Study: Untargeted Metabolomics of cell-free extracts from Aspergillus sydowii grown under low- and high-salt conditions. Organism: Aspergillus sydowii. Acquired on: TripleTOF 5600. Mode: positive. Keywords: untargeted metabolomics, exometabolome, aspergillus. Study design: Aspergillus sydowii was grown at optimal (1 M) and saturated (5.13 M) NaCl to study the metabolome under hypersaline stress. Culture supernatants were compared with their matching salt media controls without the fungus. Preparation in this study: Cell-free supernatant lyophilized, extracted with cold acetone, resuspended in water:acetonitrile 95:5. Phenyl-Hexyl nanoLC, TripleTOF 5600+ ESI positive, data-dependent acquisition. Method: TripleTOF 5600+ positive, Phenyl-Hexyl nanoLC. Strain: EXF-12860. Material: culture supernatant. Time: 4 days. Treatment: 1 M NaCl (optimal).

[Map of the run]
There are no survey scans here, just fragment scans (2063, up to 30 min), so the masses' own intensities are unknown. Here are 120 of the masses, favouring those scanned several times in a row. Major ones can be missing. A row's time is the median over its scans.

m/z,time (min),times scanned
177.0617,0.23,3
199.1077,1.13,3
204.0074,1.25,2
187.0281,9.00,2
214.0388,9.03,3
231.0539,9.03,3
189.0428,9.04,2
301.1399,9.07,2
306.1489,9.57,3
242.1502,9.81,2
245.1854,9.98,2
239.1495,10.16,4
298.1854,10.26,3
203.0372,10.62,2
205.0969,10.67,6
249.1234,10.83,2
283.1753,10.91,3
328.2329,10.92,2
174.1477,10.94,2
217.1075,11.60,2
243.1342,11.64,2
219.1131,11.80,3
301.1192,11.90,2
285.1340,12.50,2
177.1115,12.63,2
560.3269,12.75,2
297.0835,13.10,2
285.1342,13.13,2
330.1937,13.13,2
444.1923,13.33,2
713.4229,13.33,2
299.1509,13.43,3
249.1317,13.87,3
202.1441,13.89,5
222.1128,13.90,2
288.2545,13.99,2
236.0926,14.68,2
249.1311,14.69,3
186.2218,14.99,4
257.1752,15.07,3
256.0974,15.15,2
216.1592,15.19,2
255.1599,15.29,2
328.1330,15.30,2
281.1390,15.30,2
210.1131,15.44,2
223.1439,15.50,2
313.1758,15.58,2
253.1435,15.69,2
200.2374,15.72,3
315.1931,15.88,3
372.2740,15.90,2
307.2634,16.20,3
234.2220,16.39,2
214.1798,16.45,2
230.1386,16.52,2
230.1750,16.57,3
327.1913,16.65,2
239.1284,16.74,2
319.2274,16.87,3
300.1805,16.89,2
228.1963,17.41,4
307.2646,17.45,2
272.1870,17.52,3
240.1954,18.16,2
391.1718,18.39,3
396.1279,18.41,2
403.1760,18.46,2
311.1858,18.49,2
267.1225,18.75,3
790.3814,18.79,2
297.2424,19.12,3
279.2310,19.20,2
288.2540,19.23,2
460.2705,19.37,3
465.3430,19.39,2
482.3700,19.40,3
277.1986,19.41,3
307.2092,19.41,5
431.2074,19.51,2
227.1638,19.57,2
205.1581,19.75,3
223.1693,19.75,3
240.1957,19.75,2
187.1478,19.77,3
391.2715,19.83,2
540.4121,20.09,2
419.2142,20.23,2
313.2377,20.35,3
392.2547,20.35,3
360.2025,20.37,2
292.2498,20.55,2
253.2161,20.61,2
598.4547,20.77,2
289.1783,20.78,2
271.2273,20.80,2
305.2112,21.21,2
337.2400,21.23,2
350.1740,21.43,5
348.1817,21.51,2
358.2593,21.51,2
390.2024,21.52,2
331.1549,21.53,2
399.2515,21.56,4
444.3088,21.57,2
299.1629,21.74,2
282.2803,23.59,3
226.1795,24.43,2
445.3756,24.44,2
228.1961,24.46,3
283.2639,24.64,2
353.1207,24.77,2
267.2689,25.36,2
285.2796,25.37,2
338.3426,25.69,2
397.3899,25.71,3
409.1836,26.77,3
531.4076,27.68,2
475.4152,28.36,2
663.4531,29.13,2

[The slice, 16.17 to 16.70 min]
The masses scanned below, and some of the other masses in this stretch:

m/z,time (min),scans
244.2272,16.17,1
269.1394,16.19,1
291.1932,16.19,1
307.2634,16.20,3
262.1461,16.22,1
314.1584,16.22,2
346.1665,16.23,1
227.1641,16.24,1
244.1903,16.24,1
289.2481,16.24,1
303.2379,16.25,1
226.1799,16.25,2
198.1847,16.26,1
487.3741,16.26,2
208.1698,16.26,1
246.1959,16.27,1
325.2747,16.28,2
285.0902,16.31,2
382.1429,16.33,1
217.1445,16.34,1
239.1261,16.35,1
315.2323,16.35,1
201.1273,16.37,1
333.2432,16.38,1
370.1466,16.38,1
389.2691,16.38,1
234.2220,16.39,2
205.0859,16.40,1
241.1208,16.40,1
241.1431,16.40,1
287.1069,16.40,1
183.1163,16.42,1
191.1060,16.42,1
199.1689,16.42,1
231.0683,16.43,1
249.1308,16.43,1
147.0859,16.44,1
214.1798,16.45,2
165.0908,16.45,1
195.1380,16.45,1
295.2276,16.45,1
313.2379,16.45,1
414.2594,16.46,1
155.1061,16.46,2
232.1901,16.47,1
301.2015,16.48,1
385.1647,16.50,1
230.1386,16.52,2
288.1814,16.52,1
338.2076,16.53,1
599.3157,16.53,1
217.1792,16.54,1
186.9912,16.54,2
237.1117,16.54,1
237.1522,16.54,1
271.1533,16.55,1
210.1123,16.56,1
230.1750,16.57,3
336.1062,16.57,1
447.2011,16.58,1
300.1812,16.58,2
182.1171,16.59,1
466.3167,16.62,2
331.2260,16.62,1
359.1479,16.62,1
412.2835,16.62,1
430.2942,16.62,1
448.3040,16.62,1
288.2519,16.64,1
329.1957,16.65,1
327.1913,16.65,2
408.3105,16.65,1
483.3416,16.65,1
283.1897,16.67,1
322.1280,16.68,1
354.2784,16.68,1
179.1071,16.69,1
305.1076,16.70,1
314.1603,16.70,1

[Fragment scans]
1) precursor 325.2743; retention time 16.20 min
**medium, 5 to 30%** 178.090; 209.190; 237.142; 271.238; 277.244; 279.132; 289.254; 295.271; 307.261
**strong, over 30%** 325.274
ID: Tentative composition C20H37O3+.

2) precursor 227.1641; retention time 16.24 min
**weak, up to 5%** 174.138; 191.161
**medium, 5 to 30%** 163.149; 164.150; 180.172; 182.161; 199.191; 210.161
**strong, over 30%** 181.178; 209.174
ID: Ion formula C13H23O3+; adduct and structure open. Another ion of the same compound would help confirm this.

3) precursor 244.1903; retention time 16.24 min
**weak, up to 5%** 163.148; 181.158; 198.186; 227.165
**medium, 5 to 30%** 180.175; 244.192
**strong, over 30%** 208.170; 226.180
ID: Ion formula C13H26NO3+; adduct and structure open.
Peak assignments:
163.148 C12H19+
180.175 C12H22N+ (loss of CH2O2 + H2O)
208.170 C13H22NO+ (loss of 2 H2O)
226.180 C13H24NO2+ (loss of H2O)
244.192 precursor

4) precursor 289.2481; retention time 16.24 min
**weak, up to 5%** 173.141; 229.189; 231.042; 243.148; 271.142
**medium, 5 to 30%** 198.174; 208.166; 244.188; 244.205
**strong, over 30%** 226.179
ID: Formula candidates: C15H33N2O3+ 0.32.

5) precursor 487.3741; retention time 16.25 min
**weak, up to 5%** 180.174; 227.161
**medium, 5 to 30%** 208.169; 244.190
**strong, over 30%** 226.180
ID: Ion formula C26H51N2O6+; adduct and structure open.
Peak assignments:
208.169 C13H22NO+
226.180 C13H24NO2+
244.190 C13H26NO3+

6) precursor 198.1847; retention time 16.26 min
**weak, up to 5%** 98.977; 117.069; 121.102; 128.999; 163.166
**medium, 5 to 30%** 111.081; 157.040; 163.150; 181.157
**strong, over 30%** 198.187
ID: Tentative composition C12H24NO+.

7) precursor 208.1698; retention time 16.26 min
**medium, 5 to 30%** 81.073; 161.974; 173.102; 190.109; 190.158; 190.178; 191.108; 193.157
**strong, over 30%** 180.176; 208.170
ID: Ion formula C13H22NO+; adduct and structure open.
Peak assignments:
180.176 C12H22N+ (loss of CO)
190.158 C13H20N+ (loss of H2O)
208.170 precursor

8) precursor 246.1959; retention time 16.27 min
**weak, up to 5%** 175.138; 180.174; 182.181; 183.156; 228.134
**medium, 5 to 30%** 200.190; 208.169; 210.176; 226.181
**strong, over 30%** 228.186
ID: Neutral losses: H2O to 228.186, 2 H2O to 210.176.

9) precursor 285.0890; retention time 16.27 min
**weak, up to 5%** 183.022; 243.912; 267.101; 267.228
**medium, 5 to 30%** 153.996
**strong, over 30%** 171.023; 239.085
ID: Ion C12H17N2O4S+, likely [M+H]+ of C12H16N2O4S; structure open. Likely class: Carboxylic acids and derivatives.
Structure candidates for C12H16N2O4S [M+H]+, most likely first:
CCC(C)C(NC(=O)c1cc(C(N)=O)cs1)C(=O)O (0.19)
3-methyl-2-[(2-nitrophenyl)sulfanylamino]pentanoic acid, CCC(C)C(NSc1ccccc1[N+](=O)[O-])C(=O)O (0.12)
not listed (0.69)
Peak assignments:
153.996 C6H4NO2S+ (loss of C6H13NO2)
171.023 C6H7N2O2S+ (loss of C6H10O2)
239.085 C11H15N2O2S+ (loss of CH2O2)

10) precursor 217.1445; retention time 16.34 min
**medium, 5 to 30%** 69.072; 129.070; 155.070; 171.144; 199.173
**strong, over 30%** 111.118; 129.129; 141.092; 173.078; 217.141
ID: Tentative composition C11H21O4+. Another ion of the same compound would help confirm this.
Peak assignments:
111.118 C8H15+ (loss of C3H6O4)
129.070 C10H9+
141.092 C8H13O2+ (loss of C3H8O2)
155.070 C8H11O3+

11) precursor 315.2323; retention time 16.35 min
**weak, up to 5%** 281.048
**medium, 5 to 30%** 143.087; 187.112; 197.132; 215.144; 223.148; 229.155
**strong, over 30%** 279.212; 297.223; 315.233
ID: Ion C21H31O2+, likely [M+H]+ of C21H30O2; structure open.
Structure candidates, most likely first:
16-Dehydropregnenolone, CC(=O)C1=CCC2C3CC=C4CC(O)CCC4(C)C3CCC12C as [M+H]+ (0.31)
Alfaxalone, CC(=O)C1CCC2C3CCC4CC(O)CCC4(C)C3C(=O)CC12C as [M+H-H2O]+ (0.10)
not listed (0.59)
Peak assignments:
143.087 C11H11+ (loss of C10H20O2)
187.112 C13H15O+ (loss of C8H16O)
197.132 C15H17+ (loss of C6H14O2)
215.144 C15H19O+ (loss of C6H12O)
279.212 C21H27+ (loss of 2 H2O)
297.223 C21H29O+ (loss of H2O)
315.233 precursor

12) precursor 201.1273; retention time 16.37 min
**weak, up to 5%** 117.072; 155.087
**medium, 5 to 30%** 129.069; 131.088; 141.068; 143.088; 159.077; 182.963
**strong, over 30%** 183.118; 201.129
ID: Tentative composition C14H17O+.

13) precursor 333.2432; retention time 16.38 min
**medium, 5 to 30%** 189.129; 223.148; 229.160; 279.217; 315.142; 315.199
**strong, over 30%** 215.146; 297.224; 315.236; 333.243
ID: Ion C21H33O3+, likely [M+H]+ of C21H32O3; structure open. Likely class: Steroids and steroid derivatives.
Structure candidates for C21H32O3 [M+H]+, most likely first:
17alpha-hydroxypregnenolone, CC(=O)C1(O)CCC2C3CC=C4CC(O)CCC4(C)C3CCC21C (0.25)
Alfaxalone, CC(=O)C1CCC2C3CCC4CC(O)CCC4(C)C3C(=O)CC12C (0.12)
CC(=O)C1CCC2C3CC4OC45CC(O)CCC5(C)C3CCC12C (0.08)
not listed (0.55)
Peak assignments:
189.129 C13H17O+ (loss of C8H16O2)
229.160 C16H21O+ (loss of C5H12O2)
297.224 C21H29O+ (loss of 2 H2O)
333.243 precursor

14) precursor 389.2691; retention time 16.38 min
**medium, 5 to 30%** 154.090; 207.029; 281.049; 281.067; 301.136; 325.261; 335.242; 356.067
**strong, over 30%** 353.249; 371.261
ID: Neutral losses: H2O to 371.261, 2 H2O to 353.249.

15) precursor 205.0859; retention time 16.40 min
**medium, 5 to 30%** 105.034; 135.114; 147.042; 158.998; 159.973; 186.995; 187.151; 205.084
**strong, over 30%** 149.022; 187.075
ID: Ion C12H13O3+, likely [M+H]+ of C12H12O3; structure open.

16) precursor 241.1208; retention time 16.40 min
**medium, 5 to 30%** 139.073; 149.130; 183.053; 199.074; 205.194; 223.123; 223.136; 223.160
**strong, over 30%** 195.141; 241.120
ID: Neutral losses: C3H6 to 199.074.

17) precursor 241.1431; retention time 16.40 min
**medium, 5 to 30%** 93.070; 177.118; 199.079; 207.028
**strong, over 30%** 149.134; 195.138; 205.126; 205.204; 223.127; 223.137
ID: Ion formula C13H21O4+; adduct and structure open.

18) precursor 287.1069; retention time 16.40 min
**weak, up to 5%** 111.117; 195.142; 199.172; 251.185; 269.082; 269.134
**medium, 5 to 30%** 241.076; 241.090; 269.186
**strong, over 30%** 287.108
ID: Fragments with one fitting formula: 111.117 C8H15+.

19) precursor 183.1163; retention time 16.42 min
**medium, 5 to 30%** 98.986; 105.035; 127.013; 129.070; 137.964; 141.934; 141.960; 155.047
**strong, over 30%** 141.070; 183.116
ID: Tentative composition C14H15+. Another ion of the same compound would help confirm this.

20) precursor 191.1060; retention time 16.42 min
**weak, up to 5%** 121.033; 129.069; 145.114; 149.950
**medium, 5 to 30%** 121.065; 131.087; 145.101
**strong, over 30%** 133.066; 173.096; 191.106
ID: Ion C12H15O2+, likely [M+H]+ of C12H14O2; structure open.
Peak assignments:
121.065 C8H9O+ (loss of C4H6O)
129.069 C10H9+ (loss of C2H6O2)
131.087 C10H11+ (loss of C2H4O2)
133.066 C9H9O+ (loss of C3H6O)
145.101 C11H13+ (loss of CH2O2)
173.096 C12H13O+ (loss of H2O)
191.106 precursor

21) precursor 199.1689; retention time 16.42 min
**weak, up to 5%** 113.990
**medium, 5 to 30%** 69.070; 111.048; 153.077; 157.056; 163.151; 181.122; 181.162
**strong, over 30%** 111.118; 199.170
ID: Ion C12H23O2+, likely [M+H]+ of C12H22O2; structure open. A better scan would help confirm this.
Structure candidates, most likely first:
1-Octen-3-yl butyrate, C=CC(CCCCC)OC(=O)CCC as [M+H]+ (0.11)
CC(C)C(=O)OCC(C)(C)C(O)C(C)C as [M+H-H2O]+ (0.03)
not listed (0.86)
Peak assignments:
69.070 C5H9+ (loss of C7H14O2)
111.118 C8H15+ (loss of C4H8O2)
199.170 precursor

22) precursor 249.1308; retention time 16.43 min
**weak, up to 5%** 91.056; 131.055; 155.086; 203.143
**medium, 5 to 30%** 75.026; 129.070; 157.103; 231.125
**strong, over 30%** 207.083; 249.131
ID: Tentative composition C15H21OS+.
Peak assignments:
75.026 C3H7S+ (loss of C12H14O)
91.056 C7H7+ (loss of C8H14OS)
129.070 C10H9+ (loss of C5H12OS)
157.103 C12H13+ (loss of C3H8OS)
203.143 C14H19O+ (loss of CH2S)
207.083 C12H15OS+ (loss of C3H6)
249.131 precursor

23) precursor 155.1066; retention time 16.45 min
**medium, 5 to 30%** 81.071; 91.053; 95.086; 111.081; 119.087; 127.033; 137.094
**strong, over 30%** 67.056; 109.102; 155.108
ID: Ion C9H15O2+, likely [M+H]+ of C9H14O2; structure open. A better scan would help confirm this.
Peak assignments:
81.071 C6H9+ (loss of C3H6O2)
91.053 C7H7+
95.086 C7H11+ (loss of C2H4O2)
109.102 C8H13+ (loss of CH2O2)
111.081 C7H11O+ (loss of C2H4O)
119.087 C9H11+ (loss of 2 H2O)
155.108 precursor

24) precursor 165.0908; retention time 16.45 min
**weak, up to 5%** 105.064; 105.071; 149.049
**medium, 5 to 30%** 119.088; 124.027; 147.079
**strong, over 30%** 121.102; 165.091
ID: Ion formula C10H13O2+; adduct and structure open. Likely class: Benzene and substituted derivatives.
Peak assignments:
105.071 C8H9+ (loss of C2H4O2)
121.102 C9H13+ (loss of CO2)
147.079 C10H11O+ (loss of H2O)
165.091 precursor

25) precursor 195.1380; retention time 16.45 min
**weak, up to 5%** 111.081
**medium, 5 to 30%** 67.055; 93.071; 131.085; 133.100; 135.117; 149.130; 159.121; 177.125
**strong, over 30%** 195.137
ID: Ion formula C12H19O2+; adduct and structure open. A better scan would help confirm this.

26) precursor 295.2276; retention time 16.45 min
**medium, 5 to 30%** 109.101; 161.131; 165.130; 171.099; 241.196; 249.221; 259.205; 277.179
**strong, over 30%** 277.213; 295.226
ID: Ion C18H31O3+, likely [M+H]+ of C18H30O3; structure open.

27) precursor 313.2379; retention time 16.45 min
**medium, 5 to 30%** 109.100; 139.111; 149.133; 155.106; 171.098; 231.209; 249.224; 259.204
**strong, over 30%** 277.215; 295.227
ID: Ion formula C18H33O4+; adduct and structure open. Another ion of the same compound would help confirm this.
Peak assignments:
139.111 C9H15O+ (loss of C9H18O3)
149.133 C11H17+ (loss of C7H16O4)
155.106 C9H15O2+ (loss of C9H18O2)
231.209 C17H27+
249.224 C17H29O+ (loss of CH2O2 + H2O)
259.204 C18H27O+ (loss of 3 H2O)
277.215 C18H29O2+ (loss of 2 H2O)
295.227 C18H31O3+ (loss of H2O)

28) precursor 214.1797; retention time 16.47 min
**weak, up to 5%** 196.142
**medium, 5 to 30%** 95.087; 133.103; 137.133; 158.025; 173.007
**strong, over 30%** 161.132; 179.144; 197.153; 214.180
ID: Ion formula C12H24NO2+; adduct and structure open.
Peak assignments:
133.103 C10H13+
137.133 C10H17+ (loss of C2H7NO2)
161.132 C12H17+ (loss of 2 H2O + NH3)
179.144 C12H19O+ (loss of H2O + NH3)
197.153 C12H21O2+ (loss of NH3)
214.180 precursor

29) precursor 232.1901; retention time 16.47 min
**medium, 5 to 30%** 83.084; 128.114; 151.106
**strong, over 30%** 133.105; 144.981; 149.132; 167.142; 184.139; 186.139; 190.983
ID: Fragments with one fitting formula: 83.084 C6H11+.

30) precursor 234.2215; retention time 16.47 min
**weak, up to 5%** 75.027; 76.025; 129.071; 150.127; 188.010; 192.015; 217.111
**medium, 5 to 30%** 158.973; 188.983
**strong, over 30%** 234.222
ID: Unknown.

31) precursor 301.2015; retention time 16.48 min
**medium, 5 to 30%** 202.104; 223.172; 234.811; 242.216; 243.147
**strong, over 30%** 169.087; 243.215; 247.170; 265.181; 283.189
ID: Tentative composition C16H29O5+.

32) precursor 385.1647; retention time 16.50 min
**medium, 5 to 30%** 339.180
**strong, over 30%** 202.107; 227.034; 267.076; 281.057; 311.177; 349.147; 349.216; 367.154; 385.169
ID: Neutral losses: H2O to 367.154.

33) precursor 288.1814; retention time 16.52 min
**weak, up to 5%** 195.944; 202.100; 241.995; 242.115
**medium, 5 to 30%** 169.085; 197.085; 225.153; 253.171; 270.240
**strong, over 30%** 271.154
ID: Neutral losses: NH3 to 271.154. Formula candidates: C14H26NO5+ 0.58. Under C14H26NO5+: assigned ions: 271.154 C14H23O5+, 169.085 C9H13O3+.

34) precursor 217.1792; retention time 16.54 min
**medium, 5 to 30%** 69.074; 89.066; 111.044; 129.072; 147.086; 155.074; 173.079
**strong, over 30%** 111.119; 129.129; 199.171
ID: Ion formula C12H25O3+; adduct and structure open. Another ion of the same compound would help confirm this.

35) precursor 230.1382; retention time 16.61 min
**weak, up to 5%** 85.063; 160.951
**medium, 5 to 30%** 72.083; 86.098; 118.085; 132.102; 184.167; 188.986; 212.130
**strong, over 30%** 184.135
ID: Formula candidates: C11H20NO4+ 0.96. Top candidate: [M+H]+ of C11H19NO4. Under C11H20NO4+: assigned product ions: 212.130 C11H18NO3+, 184.135 C10H18NO2+, 132.102 C6H14NO2+, 118.085 C5H12NO2+.

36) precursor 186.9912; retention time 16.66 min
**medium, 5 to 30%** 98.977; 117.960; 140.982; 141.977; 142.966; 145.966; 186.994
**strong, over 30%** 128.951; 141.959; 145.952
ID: Reads as inorganic or metal-containing ion.

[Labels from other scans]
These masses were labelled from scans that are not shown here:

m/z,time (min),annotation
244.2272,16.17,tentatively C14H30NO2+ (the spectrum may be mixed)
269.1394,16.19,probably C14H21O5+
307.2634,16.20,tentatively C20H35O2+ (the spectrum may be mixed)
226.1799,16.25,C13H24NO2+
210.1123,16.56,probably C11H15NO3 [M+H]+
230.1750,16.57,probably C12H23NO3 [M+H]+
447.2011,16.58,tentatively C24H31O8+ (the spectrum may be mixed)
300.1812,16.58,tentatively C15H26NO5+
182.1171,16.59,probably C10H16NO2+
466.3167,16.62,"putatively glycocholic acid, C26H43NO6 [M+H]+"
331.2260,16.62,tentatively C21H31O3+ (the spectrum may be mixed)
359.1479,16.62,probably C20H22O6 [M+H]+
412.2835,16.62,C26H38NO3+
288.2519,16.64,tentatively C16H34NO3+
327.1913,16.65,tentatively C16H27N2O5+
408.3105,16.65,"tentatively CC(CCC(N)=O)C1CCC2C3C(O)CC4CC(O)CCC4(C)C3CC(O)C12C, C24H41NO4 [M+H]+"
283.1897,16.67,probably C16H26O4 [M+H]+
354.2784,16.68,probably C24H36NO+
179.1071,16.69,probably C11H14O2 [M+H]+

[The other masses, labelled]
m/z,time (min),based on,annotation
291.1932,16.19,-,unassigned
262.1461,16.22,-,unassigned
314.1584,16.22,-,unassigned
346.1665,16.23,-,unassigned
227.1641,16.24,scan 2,probably C13H23O3+
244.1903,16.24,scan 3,C13H26NO3+
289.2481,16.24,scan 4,unassigned
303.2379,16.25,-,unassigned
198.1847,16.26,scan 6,tentatively C12H24NO+
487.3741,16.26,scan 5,C26H51N2O6+
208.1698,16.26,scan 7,C13H22NO+
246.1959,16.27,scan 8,unassigned
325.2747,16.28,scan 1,tentatively C20H37O3+
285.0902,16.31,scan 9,probably C12H16N2O4S [M+H]+
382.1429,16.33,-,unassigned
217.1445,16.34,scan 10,tentatively C11H21O4+
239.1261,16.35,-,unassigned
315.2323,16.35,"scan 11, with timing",probably [M+H-H2O]+ of the molecule that gives 333.2432 (C21H32O3)
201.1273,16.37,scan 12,tentatively C14H17O+
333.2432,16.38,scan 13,probably C21H32O3 [M+H]+
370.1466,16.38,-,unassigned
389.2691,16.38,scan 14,unassigned
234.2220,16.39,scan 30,unassigned
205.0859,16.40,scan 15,probably C12H12O3 [M+H]+
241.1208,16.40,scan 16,unassigned
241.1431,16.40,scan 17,probably C13H21O4+
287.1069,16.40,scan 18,unassigned
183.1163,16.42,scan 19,tentatively C14H15+
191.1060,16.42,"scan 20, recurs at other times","probably C12H14O2 [M+H]+ (perhaps background, or a peak's tail)"
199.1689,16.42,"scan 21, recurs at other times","probably C12H22O2 [M+H]+ (perhaps background, or a peak's tail)"
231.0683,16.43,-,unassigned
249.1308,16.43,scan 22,tentatively C15H21OS+
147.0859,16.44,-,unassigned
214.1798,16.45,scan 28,C12H24NO2+
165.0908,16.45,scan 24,C10H13O2+
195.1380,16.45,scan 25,probably C12H19O2+
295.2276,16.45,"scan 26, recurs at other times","probably C18H30O3 [M+H]+ (perhaps background, or a peak's tail)"
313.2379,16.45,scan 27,probably C18H33O4+
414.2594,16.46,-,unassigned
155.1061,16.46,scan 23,probably C9H14O2 [M+H]+
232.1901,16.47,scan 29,unassigned
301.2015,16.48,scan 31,tentatively C16H29O5+
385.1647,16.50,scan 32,unassigned
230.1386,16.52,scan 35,unassigned
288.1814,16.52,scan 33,unassigned
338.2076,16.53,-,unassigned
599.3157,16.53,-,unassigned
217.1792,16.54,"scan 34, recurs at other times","probably C12H25O3+ (perhaps background, or a peak's tail)"
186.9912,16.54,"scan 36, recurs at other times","probably an inorganic or metal-containing ion (perhaps background, or a peak's tail)"
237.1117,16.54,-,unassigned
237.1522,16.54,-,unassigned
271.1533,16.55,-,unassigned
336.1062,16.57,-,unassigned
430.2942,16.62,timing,probably [M+H-2H2O]+ of the molecule that gives 466.3167 (putatively glycocholic acid)
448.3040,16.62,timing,probably [M+H-H2O]+ of the molecule that gives 466.3167 (putatively glycocholic acid)
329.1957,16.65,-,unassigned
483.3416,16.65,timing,probably [M+NH4]+ of the molecule that gives 466.3167 (putatively glycocholic acid)
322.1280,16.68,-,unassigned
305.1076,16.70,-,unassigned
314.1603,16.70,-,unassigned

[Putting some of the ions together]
- At 16.38 min, 2 masses probably come from one molecule, C21H32O3: 333.2432 [M+H]+ and 315.2323 [M+H-H2O]+.
- At 16.62 min, 4 masses probably come from one molecule, putatively glycocholic acid (C26H43NO6): 466.3167 [M+H]+, 483.3416 [M+NH4]+, 448.3040 [M+H-H2O]+ and 430.2942 [M+H-2H2O]+.